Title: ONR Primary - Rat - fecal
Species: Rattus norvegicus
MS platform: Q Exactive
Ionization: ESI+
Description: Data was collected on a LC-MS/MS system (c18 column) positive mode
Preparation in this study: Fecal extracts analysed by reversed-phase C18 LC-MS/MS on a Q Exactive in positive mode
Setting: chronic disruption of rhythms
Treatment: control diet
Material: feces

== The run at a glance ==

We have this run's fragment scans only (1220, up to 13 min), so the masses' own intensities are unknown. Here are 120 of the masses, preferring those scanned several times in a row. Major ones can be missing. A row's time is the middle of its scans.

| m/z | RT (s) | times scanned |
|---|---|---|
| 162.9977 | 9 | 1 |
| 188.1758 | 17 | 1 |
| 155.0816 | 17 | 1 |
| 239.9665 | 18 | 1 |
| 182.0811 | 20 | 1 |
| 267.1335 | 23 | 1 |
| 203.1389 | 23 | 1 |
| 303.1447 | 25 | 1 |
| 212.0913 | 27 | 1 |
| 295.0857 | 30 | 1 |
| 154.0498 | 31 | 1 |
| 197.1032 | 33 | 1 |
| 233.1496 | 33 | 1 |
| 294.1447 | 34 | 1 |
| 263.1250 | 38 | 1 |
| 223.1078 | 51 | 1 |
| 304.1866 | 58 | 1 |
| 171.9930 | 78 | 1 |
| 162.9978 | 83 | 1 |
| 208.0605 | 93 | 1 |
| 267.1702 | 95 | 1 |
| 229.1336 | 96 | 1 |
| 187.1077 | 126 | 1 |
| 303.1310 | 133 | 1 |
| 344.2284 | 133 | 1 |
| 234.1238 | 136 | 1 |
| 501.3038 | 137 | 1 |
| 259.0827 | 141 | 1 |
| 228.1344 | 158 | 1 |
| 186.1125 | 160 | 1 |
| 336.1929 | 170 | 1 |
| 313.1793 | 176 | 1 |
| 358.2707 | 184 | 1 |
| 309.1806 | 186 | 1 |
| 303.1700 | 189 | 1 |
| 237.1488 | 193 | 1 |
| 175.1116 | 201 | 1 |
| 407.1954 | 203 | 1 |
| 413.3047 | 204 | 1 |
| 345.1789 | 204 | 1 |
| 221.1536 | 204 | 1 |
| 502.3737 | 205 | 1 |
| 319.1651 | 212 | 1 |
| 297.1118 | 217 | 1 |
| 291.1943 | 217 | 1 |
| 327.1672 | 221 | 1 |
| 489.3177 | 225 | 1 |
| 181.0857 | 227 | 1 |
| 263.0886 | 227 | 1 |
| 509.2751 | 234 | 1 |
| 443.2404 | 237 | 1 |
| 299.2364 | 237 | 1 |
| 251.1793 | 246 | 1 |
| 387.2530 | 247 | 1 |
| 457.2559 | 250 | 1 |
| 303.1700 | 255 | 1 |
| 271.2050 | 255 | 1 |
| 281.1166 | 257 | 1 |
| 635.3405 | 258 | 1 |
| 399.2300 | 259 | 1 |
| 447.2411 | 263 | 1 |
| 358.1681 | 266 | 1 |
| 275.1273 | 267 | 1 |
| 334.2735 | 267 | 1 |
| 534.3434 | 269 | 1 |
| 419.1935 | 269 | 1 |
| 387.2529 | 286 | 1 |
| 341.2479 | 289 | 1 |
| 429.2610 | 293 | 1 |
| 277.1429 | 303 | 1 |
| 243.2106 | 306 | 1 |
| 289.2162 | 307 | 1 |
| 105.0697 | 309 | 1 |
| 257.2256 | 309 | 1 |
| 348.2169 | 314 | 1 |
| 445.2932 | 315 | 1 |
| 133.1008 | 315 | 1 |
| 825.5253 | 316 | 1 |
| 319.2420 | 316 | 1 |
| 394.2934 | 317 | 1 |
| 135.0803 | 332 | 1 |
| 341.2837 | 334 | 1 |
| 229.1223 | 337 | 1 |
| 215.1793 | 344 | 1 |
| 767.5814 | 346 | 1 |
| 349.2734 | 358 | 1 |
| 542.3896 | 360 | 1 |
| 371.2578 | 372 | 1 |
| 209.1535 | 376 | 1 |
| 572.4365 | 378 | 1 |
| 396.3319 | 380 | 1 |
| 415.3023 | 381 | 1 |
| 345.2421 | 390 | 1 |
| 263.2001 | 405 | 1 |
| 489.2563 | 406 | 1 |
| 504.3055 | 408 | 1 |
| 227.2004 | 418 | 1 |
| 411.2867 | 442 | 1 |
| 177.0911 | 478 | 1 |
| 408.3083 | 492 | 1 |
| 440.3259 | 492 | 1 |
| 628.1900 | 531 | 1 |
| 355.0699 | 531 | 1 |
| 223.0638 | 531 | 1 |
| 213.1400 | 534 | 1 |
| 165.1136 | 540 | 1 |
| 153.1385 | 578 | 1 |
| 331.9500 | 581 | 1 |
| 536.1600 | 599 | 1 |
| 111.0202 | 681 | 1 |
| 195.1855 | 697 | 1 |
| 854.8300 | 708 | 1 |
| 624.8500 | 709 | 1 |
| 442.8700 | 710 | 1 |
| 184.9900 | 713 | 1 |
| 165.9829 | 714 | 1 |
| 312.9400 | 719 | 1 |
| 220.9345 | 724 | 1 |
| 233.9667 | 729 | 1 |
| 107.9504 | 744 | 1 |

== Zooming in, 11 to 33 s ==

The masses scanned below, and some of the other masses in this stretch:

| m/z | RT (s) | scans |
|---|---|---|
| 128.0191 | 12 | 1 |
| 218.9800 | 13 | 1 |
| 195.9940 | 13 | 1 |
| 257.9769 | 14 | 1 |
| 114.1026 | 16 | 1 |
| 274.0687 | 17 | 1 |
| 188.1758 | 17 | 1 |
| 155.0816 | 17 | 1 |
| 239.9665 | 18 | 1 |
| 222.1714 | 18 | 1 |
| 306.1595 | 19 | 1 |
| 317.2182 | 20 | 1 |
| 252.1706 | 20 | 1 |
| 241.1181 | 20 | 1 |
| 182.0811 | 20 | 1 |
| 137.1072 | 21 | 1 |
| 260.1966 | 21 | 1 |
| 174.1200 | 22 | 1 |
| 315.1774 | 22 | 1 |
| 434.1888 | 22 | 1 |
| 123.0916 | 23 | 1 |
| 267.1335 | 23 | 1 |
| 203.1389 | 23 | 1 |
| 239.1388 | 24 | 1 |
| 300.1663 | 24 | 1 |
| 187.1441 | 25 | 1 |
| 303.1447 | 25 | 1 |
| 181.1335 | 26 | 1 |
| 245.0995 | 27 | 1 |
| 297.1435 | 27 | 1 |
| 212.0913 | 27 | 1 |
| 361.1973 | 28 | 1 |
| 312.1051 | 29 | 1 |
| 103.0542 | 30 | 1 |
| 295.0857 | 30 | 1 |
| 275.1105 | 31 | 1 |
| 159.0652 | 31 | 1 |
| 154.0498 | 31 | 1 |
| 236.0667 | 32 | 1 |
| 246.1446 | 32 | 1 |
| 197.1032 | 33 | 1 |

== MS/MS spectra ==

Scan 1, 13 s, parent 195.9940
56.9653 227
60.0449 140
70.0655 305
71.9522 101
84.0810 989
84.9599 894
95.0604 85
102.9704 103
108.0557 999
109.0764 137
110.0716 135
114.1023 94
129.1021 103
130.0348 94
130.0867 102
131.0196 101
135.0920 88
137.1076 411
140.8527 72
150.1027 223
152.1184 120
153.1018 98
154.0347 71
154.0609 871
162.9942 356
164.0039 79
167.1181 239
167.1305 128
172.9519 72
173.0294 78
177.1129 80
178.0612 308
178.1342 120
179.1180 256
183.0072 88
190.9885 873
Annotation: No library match. No formula scored well.

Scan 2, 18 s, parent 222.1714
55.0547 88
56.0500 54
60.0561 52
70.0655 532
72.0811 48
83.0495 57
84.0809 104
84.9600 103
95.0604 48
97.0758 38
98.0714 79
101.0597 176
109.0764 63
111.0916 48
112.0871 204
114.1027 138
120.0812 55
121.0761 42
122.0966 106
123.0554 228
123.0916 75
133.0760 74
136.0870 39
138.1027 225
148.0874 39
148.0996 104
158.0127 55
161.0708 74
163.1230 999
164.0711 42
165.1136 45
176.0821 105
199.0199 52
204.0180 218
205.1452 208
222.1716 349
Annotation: The ion is C11H20N5+.
Assigned peaks:
55.0547 C4H7+
56.0500 C3H6N+
70.0655 C4H8N+
72.0811 C4H10N+
84.0809 C5H10N+
95.0604 C5H7N2+
98.0714 C4H8N3+
109.0764 C6H9N2+
111.0916 C6H11N2+
112.0871 C5H10N3+
114.1027 C5H12N3+
120.0812 C8H10N+
121.0761 C7H9N2+
122.0966 C8H12N+
123.0916 C7H11N2+ (loss of C4H9N3)
133.0760 C8H9N2+ (loss of C3H11N3)
138.1027 C7H12N3+ (loss of C4H8N2)
148.0996 C9H12N2+•
163.1230 C10H15N2+ (loss of CH5N3)
165.1136 C8H13N4+ (loss of C3H7N)
205.1452 C11H17N4+ (loss of NH3)
222.1716 precursor

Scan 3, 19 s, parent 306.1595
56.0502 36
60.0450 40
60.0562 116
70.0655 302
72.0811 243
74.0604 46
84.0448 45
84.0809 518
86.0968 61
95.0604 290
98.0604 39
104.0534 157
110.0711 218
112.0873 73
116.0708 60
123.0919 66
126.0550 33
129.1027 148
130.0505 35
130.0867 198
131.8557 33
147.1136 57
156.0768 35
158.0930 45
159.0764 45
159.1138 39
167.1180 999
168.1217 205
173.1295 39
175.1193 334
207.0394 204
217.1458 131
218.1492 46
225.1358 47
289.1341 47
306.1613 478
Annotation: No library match. No formula scored well. Small ions: 167.1180 C9H15N2O+, 130.0867 C6H12NO2+, 129.1027 C6H13N2O+, 123.0919 C7H11N2+, 116.0708 C5H10NO2+, 110.0711 C5H8N3+, 95.0604 C5H7N2+, 86.0968 C5H12N+, 84.0809 C5H10N+, 72.0811 C4H10N+, 70.0655 C4H8N+. Possible markers: 110.0711 (histidine immonium), 84.0809 (lysine or pipecolate immonium), 70.0655 (proline immonium).

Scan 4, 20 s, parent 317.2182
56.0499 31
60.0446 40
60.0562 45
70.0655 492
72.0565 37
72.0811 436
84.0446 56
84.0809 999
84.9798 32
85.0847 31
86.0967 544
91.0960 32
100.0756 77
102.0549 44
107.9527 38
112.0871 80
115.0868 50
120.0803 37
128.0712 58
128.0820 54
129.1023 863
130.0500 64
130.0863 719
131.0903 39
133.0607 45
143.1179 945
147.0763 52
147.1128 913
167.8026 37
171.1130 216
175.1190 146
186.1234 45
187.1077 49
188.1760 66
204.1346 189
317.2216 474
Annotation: Ion C14H29N4O4+, likely [M+H]+ of C14H28N4O4; structure open. Likely class: Polypeptides.
Assigned peaks:
70.0655 C4H8N+
72.0811 C4H10N+
84.0446 C4H6NO+
84.0809 C5H10N+
86.0967 C5H12N+
100.0756 C5H10NO+
102.0549 C4H8NO2+
112.0871 C5H10N3+
115.0868 C5H11N2O+
128.0712 C6H10NO2+
128.0820 C5H10N3O+
129.1023 C6H13N2O+
130.0500 C5H8NO3+
130.0863 C6H12NO2+
133.0607 C4H9N2O3+
143.1179 C7H15N2O+
147.0763 C5H11N2O3+
147.1128 C6H15N2O2+
171.1130 C8H15N2O2+
175.1190 C6H15N4O2+
186.1234 C8H16N3O2+
187.1077 C8H15N2O3+
188.1760 C9H22N3O+
204.1346 C8H18N3O3+
317.2216 precursor
Ranked candidates for C14H28N4O4 [M+H]+:
leucylglycyllysine, CC(C)CC(N)C(=O)NCC(=O)NC(CCCCN)C(=O)O (0.09)
isoleucylglycyllysine, CCC(C)C(N)C(=O)NCC(=O)NC(CCCCN)C(=O)O (0.07)
glycylisoleucyllysine, CCC(C)C(NC(=O)CN)C(=O)NC(CCCCN)C(=O)O (0.04)
other (0.80)

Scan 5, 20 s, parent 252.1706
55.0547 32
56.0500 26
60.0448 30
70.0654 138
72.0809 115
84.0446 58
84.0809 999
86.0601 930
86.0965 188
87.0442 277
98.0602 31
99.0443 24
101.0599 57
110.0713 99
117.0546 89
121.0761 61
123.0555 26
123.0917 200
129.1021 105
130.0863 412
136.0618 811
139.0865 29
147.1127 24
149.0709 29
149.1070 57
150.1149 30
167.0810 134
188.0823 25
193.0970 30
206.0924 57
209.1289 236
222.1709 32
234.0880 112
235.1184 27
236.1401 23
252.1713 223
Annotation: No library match. No formula scored well. Small ions: 149.1070 C9H13N2+, 130.0863 C6H12NO2+, 123.0917 C7H11N2+, 121.0761 C7H9N2+, 110.0713 C5H8N3+, 101.0599 C5H9O2+, 87.0442 C4H7O2+, 86.0965 C5H12N+, 86.0601 C4H8NO+, 84.0809 C5H10N+, 84.0446 C4H6NO+, 72.0809 C4H10N+, 70.0654 C4H8N+. Possible markers: 86.0965 (leucine or isoleucine immonium), 84.0809 (lysine or pipecolate immonium).

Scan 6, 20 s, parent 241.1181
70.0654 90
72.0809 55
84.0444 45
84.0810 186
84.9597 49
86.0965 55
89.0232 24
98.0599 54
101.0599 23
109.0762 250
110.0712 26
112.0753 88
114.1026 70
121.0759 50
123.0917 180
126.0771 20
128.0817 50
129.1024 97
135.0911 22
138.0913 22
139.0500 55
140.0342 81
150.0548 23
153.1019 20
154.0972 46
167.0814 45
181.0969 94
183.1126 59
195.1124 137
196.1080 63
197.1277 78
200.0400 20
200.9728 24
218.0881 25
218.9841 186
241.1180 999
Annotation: The ion is C11H17N2O4+.
Assigned peaks:
70.0654 C4H8N+
72.0809 C4H10N+
84.0444 C4H6NO+
84.0810 C5H10N+
86.0965 C5H12N+
89.0232 C3H5O3+
98.0599 C5H8NO+
101.0599 C5H9O2+
109.0762 C6H9N2+
112.0753 C6H10NO+
121.0759 C7H9N2+
123.0917 C7H11N2+
129.1024 C6H13N2O+
135.0911 C8H11N2+
138.0913 C8H12NO+
139.0500 C6H7N2O2+
140.0342 C6H6NO3+
150.0548 C8H8NO2+ (loss of C3H9NO2)
153.1019 C8H13N2O+ (loss of C3H4O3)
167.0814 C8H11N2O2+ (loss of C3H6O2)
181.0969 C9H13N2O2+ (loss of C2H4O2)
183.1126 C9H15N2O2+ (loss of C2H2O2)
195.1124 C10H15N2O2+ (loss of CH2O2)
197.1277 C10H17N2O2+ (loss of CO2)
241.1180 precursor

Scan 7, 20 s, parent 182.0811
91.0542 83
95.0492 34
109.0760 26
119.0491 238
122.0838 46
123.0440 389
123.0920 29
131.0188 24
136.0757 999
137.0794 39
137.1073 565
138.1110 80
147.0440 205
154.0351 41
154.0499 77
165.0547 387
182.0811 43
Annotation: The ion is C9H12NO3+. Likely class: Carboxylic acids and derivatives. Possibly formed in the source.
Assigned peaks:
91.0542 C7H7+ (loss of C2H5NO3)
119.0491 C8H7O+ (loss of CH5NO2)
123.0440 C7H7O2+ (loss of C2H5NO)
136.0757 C8H10NO+ (loss of CH2O2)
147.0440 C9H7O2+ (loss of H2O + NH3)
154.0499 C7H8NO3+ (loss of C2H4)
165.0547 C9H9O3+ (loss of NH3)
182.0811 precursor

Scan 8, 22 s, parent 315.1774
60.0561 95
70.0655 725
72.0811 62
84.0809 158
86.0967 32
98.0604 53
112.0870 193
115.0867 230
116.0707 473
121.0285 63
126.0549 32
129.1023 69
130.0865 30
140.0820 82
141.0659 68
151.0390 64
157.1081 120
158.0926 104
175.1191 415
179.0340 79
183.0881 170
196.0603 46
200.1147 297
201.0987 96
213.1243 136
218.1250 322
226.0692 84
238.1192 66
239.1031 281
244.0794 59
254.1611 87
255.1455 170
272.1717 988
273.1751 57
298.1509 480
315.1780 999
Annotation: Ion C12H23N6O4+, likely [M+H]+ of C12H22N6O4; structure open. Likely class: Polypeptides.
Assigned peaks:
70.0655 C4H8N+
72.0811 C4H10N+
84.0809 C5H10N+
98.0604 C5H8NO+
112.0870 C5H10N3+
115.0867 C5H11N2O+
116.0707 C5H10NO2+
121.0285 C7H5O2+
129.1023 C6H13N2O+
140.0820 C6H10N3O+
141.0659 C6H9N2O2+
151.0390 C8H7O3+
157.1081 C6H13N4O+
158.0926 C6H12N3O2+
175.1191 C6H15N4O2+
183.0881 C7H11N4O2+
196.0603 C9H10NO4+
200.1147 C7H14N5O2+
201.0987 C7H13N4O3+
213.1243 C10H17N2O3+
218.1250 C7H16N5O3+ (loss of C5H7NO)
238.1192 C11H16N3O3+ (loss of CH7N3O)
254.1611 C11H20N5O2+ (loss of CH3NO2)
255.1455 C11H19N4O3+ (loss of CH4N2O)
272.1717 C11H22N5O3+ (loss of HNCO)
298.1509 C12H20N5O4+ (loss of NH3)
315.1780 precursor

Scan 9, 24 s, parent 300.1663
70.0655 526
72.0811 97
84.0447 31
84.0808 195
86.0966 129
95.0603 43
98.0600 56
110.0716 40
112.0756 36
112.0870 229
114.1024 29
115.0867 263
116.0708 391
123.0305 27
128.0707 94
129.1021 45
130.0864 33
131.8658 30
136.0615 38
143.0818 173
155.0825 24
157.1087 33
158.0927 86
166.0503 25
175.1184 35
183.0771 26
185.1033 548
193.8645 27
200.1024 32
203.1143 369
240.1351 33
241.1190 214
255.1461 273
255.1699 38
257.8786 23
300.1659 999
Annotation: Ion C12H22N5O4+, likely [M+H]+ of C12H21N5O4; structure open.
Assigned peaks:
70.0655 C4H8N+
72.0811 C4H10N+
84.0447 C4H6NO+
84.0808 C5H10N+
86.0966 C5H12N+
95.0603 C5H7N2+
98.0600 C5H8NO+
110.0716 C5H8N3+
112.0756 C6H10NO+
112.0870 C5H10N3+
114.1024 C5H12N3+
115.0867 C5H11N2O+
116.0708 C5H10NO2+
123.0305 C4H3N4O+
128.0707 C6H10NO2+
129.1021 C6H13N2O+
130.0864 C6H12NO2+
143.0818 C6H11N2O2+
155.0825 C7H11N2O2+
157.1087 C6H13N4O+
158.0927 C6H12N3O2+
166.0503 C8H8NO3+
175.1184 C6H15N4O2+
183.0771 C8H11N2O3+
185.1033 C7H13N4O2+
200.1024 C8H14N3O3+
203.1143 C7H15N4O3+ (loss of C5H7NO)
240.1351 C11H18N3O3+ (loss of CH4N2O)
241.1190 C11H17N2O4+ (loss of CH5N3)
255.1461 C11H19N4O3+ (loss of CH3NO)
300.1659 precursor
Ranked candidates for C12H21N5O4 [M+H]+:
N=C(N)NCCCC(NC=O)C(=O)N1CCCC1C(=O)O (in silico) (0.15)
other (0.85)

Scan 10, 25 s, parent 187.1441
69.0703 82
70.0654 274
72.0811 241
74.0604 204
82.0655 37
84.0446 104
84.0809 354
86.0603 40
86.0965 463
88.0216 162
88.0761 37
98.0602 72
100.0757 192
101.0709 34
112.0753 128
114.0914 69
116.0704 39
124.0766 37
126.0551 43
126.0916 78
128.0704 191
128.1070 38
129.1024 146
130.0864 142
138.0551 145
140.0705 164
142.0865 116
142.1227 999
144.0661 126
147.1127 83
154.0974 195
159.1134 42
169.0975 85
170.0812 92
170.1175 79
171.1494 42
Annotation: The ion is C9H19N2O2+.
Assigned peaks:
69.0703 C5H9+
70.0654 C4H8N+
72.0811 C4H10N+
74.0604 C3H8NO+
84.0446 C4H6NO+
84.0809 C5H10N+
86.0603 C4H8NO+
86.0965 C5H12N+
98.0602 C5H8NO+ (loss of C4H11NO)
100.0757 C5H10NO+ (loss of C4H9NO)
112.0753 C6H10NO+ (loss of C3H9NO)
114.0914 C6H12NO+ (loss of C3H7NO)
126.0916 C7H12NO+ (loss of C2H7NO)
128.0704 C6H10NO2+ (loss of C3H9N)
129.1024 C6H13N2O+ (loss of C3H6O)
130.0864 C6H12NO2+ (loss of C3H7N)
142.0865 C7H12NO2+ (loss of C2H7N)
142.1227 C8H16NO+ (loss of CH3NO)
147.1127 C6H15N2O2+ (loss of C3H4)
159.1134 C7H15N2O2+ (loss of C2H4)
170.1175 C9H16NO2+ (loss of NH3)

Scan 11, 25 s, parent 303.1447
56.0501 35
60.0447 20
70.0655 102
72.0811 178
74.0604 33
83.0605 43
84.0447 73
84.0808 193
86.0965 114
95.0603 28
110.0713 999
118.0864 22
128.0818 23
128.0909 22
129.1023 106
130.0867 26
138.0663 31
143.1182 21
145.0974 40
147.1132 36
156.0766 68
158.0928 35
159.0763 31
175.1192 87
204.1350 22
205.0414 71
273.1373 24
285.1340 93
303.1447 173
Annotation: Ion C15H19N4O3+, likely [M+H]+ of C15H18N4O3; structure open. Likely class: Carboxylic acids and derivatives.
Assigned peaks:
70.0655 C4H8N+
72.0811 C4H10N+
83.0605 C4H7N2+
84.0447 C4H6NO+
84.0808 C5H10N+
86.0965 C5H12N+
110.0713 C5H8N3+
129.1023 C6H13N2O+
145.0974 C6H13N2O2+
156.0766 C6H10N3O2+
285.1340 C15H17N4O2+ (loss of H2O)
303.1447 precursor
Ranked candidates for C15H18N4O3 [M+H]+:
Histidinyl-Phenylalanine, NC(Cc1cnc[nH]1)C(=O)NC(Cc1ccccc1)C(=O)O (0.16)
Phe-his, NC(Cc1ccccc1)C(=O)NC(Cc1cnc[nH]1)C(=O)O (0.06)
other (0.78)

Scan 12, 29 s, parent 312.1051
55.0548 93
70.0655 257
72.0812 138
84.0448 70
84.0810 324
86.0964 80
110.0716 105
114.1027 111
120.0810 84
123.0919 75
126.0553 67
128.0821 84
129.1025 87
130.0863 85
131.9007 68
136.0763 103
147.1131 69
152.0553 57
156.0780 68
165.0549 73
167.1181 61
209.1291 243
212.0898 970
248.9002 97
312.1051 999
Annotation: Ion C12H19NNaO7+, likely [M+Na]+ of C12H19NO7; structure open. Likely class: Carboxylic acids and derivatives.
Assigned peaks:
55.0548 C4H7+
70.0655 C4H8N+
72.0812 C4H10N+
84.0448 C4H6NO+
84.0810 C5H10N+
86.0964 C5H12N+
120.0810 C8H10N+
126.0553 C6H8NO2+
130.0863 C6H12NO2+
136.0763 C8H10NO+
152.0553 C4H10NO5+
156.0780 C9H11NNa+
165.0549 C9H9O3+
212.0898 C8H15NNaO4+
312.1051 precursor
Ranked candidates for C12H19NO7 [M+Na]+:
O=C(O)CCCCCC(NC(=O)CCC(=O)O)C(=O)O (in silico) (0.15)
other (0.85)

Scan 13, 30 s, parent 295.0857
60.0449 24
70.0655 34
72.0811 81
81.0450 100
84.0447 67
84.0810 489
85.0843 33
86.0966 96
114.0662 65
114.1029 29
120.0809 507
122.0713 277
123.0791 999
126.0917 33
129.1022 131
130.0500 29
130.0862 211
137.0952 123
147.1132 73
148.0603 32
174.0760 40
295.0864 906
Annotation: Ion C12H15N4O3S+, likely [M+H]+ of C12H14N4O3S; structure open.
Assigned peaks:
72.0811 C4H10N+
81.0450 C4H5N2+
84.0447 C4H6NO+
84.0810 C5H10N+
114.0662 C4H8N3O+
120.0809 C8H10N+
122.0713 C6H8N3+
123.0791 C6H9N3+•
130.0862 C6H12NO2+
137.0952 C7H11N3+•
295.0864 precursor
Ranked candidates for C12H14N4O3S [M+H]+:
Cc1ncc(Cn2c(C)c(CC(=O)O)sc2=O)c(N)n1 (in silico) (0.13)
other (0.87)

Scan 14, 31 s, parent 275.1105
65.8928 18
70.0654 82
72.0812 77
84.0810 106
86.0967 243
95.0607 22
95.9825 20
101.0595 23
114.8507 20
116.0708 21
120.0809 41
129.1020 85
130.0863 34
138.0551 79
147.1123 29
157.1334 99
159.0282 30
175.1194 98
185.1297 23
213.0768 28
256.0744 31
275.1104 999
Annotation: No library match. No formula scored well. Small ions: 138.0551 C7H8NO2+, 130.0863 C6H12NO2+, 120.0809 C8H10N+, 116.0708 C5H10NO2+, 95.0607 C5H7N2+, 86.0967 C5H12N+, 84.0810 C5H10N+, 72.0812 C4H10N+, 70.0654 C4H8N+. Possible markers: 120.0809 (phenylalanine immonium), 86.0967 (leucine or isoleucine immonium), 84.0810 (lysine or pipecolate immonium).

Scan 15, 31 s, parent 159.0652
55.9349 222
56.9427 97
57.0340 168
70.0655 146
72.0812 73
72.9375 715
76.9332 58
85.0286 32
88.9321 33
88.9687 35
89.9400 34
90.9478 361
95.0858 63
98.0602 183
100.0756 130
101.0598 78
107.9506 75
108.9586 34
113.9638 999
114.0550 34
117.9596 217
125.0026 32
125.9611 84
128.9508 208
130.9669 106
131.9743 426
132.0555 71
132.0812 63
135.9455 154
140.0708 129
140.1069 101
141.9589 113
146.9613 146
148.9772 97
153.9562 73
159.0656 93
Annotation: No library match. No formula scored well. Small ions: 132.0555 C7H6N3+, 101.0598 C5H9O2+, 98.0602 C5H8NO+, 57.0340 C3H5O+.

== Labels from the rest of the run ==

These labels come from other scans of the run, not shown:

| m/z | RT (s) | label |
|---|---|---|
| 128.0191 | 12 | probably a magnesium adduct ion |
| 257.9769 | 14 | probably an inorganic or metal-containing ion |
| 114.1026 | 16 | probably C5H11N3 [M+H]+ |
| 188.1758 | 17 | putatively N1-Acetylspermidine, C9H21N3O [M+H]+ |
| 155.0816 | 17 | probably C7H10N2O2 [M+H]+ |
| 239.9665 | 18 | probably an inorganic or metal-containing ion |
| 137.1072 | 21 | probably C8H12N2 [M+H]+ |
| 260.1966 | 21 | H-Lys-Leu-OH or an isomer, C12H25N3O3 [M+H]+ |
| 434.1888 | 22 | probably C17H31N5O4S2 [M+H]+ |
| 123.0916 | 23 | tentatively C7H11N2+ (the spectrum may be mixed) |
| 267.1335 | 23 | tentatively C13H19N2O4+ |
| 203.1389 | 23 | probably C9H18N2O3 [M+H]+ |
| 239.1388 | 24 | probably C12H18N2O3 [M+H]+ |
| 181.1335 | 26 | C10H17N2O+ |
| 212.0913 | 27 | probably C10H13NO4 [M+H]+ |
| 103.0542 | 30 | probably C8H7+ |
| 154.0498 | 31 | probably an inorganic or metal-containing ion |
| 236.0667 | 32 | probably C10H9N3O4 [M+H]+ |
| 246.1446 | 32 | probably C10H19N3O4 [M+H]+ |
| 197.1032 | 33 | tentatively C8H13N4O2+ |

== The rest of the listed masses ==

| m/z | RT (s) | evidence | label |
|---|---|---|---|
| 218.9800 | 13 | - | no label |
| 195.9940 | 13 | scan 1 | no label |
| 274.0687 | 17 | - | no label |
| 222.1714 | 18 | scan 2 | C11H20N5+ |
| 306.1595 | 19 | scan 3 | no label |
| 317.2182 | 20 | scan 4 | probably C14H28N4O4 [M+H]+ |
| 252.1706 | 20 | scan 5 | no label |
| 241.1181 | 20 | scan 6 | C11H17N2O4+ |
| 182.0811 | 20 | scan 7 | C9H12NO3+ |
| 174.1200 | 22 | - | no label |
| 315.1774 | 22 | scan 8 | probably C12H22N6O4 [M+H]+ |
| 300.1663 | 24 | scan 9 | probably C12H21N5O4 [M+H]+ |
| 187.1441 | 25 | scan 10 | C9H19N2O2+ |
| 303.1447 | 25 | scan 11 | probably C15H18N4O3 [M+H]+ |
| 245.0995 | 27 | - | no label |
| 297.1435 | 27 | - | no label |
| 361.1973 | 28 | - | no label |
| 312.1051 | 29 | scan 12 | probably C12H19NO7 [M+Na]+ |
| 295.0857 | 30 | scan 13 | probably C12H14N4O3S [M+H]+ |
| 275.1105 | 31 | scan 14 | no label |
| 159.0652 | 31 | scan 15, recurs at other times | no label (perhaps background, or a peak's tail) |